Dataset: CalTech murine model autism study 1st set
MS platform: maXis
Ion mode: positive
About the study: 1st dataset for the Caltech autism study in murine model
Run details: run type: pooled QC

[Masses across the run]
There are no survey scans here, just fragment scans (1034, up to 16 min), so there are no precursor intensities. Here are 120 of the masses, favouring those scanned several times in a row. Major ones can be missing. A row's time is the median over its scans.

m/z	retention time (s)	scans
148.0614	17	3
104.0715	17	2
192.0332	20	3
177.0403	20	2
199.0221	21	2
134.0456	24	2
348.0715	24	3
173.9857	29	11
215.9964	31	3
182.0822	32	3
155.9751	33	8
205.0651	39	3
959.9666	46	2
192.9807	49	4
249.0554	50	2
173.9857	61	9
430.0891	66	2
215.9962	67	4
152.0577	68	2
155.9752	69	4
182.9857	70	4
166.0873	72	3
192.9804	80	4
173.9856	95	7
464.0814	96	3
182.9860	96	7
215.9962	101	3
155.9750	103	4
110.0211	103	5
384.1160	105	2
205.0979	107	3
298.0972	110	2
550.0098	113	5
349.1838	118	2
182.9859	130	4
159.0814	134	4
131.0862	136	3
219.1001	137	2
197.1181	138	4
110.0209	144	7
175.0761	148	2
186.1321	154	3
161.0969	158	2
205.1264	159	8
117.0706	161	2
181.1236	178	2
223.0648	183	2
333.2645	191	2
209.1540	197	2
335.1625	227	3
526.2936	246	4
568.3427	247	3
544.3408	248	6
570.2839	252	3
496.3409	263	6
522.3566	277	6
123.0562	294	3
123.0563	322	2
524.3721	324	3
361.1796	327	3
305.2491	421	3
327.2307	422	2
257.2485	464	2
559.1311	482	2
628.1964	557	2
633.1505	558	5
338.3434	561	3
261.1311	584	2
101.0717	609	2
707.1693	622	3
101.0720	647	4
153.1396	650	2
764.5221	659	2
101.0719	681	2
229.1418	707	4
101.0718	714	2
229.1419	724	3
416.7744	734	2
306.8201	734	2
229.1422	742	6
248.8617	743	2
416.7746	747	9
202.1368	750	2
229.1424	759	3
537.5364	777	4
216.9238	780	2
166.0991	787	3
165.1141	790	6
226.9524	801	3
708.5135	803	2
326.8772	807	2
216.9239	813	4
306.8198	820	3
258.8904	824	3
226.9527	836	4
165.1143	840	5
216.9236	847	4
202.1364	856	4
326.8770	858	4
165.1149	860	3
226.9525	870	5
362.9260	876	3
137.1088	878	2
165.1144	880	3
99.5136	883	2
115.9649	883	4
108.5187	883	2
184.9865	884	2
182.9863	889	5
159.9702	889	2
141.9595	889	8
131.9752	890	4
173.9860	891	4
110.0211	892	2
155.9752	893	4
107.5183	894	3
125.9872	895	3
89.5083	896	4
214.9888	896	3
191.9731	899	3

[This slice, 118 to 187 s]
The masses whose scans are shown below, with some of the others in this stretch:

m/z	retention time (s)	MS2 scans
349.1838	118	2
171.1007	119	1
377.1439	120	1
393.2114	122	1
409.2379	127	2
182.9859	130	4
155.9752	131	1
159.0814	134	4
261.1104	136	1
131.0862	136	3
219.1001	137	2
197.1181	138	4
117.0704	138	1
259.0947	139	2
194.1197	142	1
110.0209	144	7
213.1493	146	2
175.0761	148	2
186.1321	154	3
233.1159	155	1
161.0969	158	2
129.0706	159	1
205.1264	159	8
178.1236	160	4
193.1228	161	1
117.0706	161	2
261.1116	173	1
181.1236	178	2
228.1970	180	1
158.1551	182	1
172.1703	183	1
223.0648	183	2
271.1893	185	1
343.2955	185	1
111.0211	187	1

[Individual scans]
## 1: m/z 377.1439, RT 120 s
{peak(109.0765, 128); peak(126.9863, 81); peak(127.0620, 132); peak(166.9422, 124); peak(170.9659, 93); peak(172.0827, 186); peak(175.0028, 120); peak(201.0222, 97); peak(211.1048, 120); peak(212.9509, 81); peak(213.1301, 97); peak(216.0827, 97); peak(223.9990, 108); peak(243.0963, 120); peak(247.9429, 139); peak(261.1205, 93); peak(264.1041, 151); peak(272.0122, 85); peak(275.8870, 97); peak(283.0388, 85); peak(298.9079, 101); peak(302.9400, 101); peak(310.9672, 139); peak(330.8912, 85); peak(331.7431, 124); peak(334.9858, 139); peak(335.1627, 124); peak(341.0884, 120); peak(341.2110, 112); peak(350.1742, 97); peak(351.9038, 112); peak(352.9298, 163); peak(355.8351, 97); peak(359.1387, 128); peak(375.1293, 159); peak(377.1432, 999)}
Tentative composition C17H21N4O6+. A better scan would help confirm this.

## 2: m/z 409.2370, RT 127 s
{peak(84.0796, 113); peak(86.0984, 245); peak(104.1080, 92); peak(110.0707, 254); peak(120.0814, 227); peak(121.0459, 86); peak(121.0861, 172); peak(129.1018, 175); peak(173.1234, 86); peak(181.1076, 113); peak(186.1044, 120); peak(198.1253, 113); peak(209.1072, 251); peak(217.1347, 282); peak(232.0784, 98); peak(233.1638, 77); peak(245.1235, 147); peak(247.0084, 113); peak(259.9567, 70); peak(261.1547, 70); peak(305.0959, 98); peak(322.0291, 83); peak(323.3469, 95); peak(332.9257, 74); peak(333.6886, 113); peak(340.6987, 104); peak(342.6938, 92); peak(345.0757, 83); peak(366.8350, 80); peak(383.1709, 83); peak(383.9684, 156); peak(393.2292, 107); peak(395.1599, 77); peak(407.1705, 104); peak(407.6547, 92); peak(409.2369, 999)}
Not annotated.

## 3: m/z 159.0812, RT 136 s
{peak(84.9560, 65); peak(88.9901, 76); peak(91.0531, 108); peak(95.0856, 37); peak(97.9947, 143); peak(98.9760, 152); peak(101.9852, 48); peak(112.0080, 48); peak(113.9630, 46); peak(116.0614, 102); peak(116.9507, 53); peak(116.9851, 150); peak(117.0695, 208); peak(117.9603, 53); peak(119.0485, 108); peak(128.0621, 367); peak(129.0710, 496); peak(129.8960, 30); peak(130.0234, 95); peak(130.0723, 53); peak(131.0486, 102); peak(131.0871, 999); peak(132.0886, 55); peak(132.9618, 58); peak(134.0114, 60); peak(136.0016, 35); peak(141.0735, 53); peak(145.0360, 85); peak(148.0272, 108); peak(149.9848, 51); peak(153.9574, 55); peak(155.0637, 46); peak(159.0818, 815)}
Mass differences fit CO to 131.0871, C2H4 to 131.0486, CH2O to 129.0710, C2H2O to 117.0695.

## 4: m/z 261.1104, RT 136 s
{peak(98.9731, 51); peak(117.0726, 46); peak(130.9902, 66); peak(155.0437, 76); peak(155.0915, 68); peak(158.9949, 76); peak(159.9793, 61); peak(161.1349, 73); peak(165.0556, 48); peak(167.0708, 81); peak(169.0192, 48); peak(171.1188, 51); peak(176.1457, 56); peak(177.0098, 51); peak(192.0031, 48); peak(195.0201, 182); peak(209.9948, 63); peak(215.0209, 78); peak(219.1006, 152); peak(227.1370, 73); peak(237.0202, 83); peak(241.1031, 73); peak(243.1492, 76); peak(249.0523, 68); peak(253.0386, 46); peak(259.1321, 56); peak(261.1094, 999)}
Mass differences fit HF to 241.1031, C2H2O to 219.1006.

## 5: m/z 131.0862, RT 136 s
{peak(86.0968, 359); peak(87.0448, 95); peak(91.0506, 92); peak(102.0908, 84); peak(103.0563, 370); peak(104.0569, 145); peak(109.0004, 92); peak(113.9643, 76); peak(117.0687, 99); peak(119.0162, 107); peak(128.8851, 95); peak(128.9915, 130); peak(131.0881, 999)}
Unknown.

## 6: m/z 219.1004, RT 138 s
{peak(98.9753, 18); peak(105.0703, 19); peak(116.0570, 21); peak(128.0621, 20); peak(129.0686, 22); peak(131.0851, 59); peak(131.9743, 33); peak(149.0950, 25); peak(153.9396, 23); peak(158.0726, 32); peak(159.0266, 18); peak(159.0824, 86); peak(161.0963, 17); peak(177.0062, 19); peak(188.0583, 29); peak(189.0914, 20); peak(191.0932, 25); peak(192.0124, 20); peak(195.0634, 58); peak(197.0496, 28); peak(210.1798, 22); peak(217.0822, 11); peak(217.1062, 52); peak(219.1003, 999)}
Ion formula C13H15O3+; adduct and structure open. A better scan would help confirm this.

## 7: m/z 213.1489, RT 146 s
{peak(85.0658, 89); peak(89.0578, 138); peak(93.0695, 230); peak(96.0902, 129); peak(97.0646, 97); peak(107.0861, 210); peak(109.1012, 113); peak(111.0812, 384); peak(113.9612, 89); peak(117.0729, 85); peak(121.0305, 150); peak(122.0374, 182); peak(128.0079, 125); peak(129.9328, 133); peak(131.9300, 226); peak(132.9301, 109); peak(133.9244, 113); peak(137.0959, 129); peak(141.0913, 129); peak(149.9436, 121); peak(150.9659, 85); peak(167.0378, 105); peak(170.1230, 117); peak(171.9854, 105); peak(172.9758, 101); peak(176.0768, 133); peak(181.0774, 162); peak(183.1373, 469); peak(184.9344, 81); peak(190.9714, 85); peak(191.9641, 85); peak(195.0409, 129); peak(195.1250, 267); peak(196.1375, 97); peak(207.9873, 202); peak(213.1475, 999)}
Tentative composition C12H21O3+.

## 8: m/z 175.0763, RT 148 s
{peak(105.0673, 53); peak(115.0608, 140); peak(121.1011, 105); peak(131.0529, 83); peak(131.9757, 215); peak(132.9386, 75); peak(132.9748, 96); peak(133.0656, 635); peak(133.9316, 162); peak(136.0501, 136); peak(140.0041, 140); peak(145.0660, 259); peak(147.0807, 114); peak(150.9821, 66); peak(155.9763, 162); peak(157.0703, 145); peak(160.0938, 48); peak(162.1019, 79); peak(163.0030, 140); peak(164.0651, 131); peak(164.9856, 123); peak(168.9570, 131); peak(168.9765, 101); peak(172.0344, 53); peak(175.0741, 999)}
Ion formula C11H11O2+; adduct and structure open. A better scan would help confirm this.

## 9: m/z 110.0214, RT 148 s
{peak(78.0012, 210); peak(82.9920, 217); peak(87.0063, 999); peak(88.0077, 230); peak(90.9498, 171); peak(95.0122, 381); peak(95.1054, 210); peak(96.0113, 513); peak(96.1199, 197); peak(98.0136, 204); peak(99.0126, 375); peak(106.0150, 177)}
Not annotated.

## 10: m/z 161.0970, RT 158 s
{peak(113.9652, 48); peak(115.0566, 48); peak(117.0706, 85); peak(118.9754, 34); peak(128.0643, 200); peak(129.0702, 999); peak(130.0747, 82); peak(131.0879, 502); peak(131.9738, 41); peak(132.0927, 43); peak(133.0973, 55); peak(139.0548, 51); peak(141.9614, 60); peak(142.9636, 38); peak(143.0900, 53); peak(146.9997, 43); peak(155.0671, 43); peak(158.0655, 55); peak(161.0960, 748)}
Ion C11H13O+, likely [M+H]+ of C11H12O; structure open. A better scan would help confirm this.
Chance of each structure for C11H12O [M+H]+:
  0.13 1-methoxy-6-methyl-1H-indene, COC1C=Cc2ccc(C)cc21
  0.03 2-(2,3-dihydro-1H-inden-4-yl)oxirane, c1cc2c(c(C3CO3)c1)CCC2
  0.84 not listed
Fragment ions:
  117.0706: C9H9+
  129.0702: C10H9+
  161.0960: precursor

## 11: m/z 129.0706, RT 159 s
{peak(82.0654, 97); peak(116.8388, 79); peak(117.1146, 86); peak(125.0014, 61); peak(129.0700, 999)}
Tentative composition C10H9+. A better scan would help confirm this.

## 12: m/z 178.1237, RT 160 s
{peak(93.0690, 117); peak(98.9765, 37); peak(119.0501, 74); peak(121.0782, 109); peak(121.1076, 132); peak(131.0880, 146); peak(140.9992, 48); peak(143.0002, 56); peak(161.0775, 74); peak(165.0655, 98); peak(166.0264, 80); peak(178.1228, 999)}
Tentative composition C11H16NO+. A better scan would help confirm this.

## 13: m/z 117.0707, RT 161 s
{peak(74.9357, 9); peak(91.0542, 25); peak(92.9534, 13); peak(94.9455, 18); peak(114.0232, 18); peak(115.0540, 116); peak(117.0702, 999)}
Ion formula C9H9+; adduct and structure open.

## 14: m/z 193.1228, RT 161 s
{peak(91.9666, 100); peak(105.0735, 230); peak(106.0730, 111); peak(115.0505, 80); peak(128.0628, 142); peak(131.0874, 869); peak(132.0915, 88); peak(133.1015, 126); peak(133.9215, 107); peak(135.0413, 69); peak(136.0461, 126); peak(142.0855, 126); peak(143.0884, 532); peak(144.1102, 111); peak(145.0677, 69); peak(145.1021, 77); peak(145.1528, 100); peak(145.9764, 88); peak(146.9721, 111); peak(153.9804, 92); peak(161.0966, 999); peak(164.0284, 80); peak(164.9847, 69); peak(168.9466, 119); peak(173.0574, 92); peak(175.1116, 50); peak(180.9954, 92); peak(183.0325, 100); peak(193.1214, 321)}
Ion formula C12H17O2+; adduct and structure open. A better scan would help confirm this. Some main peaks are unassigned, so the spectrum may be mixed.

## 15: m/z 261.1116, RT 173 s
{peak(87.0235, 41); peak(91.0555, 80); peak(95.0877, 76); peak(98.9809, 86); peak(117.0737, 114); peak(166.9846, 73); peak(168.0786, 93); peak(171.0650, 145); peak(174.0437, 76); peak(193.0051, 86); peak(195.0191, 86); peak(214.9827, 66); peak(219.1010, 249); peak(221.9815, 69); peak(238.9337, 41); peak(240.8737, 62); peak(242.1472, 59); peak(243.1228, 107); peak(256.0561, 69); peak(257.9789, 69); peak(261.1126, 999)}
Tentative composition C15H17O4+.

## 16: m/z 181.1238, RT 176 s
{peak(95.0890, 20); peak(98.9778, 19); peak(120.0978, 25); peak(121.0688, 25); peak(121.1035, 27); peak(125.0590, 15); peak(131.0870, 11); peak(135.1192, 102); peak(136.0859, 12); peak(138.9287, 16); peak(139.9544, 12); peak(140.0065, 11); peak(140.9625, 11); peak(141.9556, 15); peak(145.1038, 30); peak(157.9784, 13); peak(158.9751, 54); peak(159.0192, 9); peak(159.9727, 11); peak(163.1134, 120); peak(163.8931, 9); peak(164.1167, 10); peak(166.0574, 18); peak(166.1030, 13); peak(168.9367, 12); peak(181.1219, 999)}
Mass differences fit H2O to 163.1134, CH2O2 to 135.1192, C2H4O2 to 121.1035.

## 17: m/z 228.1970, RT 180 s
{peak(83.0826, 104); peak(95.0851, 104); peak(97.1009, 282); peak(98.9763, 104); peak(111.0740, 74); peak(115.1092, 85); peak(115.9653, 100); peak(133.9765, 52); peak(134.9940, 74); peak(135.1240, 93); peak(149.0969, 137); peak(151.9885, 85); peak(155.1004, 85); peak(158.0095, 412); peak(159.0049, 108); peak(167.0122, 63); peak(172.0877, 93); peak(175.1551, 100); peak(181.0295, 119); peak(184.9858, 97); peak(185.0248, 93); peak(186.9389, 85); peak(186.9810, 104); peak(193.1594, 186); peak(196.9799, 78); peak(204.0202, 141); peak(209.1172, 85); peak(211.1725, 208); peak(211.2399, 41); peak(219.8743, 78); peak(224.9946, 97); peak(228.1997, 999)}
Mass differences fit H2O + NH3 to 193.1594.

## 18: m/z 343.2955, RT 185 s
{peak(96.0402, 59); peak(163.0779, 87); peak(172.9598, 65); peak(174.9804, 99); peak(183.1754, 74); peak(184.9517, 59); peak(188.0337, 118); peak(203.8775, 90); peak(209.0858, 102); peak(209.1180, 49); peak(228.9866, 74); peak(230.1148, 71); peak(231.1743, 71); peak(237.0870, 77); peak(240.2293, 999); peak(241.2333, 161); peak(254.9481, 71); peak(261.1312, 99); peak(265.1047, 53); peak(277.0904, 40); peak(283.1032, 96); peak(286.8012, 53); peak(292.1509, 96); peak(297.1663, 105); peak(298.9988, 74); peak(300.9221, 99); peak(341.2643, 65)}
Tentative composition C19H39N2O3+. Some main peaks are unassigned, so the spectrum may be mixed.

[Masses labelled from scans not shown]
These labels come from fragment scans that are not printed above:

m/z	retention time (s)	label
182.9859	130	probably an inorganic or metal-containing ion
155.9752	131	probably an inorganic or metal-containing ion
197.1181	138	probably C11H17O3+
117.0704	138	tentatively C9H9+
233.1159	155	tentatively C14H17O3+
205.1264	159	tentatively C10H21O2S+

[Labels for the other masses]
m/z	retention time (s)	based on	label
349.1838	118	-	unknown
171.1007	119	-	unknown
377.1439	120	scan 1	tentatively C17H21N4O6+
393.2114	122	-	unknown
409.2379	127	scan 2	unknown
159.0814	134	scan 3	unknown
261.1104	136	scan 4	unknown
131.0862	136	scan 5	unknown
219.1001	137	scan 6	probably C13H15O3+
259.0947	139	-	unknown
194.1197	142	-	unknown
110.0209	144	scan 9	unknown
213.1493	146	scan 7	tentatively C12H21O3+
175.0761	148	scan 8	probably C11H11O2+
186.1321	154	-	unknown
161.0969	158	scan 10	probably C11H12O [M+H]+
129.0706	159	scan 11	tentatively C10H9+
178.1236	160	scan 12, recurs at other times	tentatively C11H16NO+ (perhaps background, or a peak's tail)
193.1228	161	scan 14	probably C12H17O2+ (the spectrum may be mixed)
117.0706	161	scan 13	probably C9H9+
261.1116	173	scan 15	tentatively C15H17O4+
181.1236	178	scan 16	unknown
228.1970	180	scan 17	unknown
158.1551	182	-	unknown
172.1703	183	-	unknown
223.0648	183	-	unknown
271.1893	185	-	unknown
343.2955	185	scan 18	tentatively C19H39N2O3+ (the spectrum may be mixed)
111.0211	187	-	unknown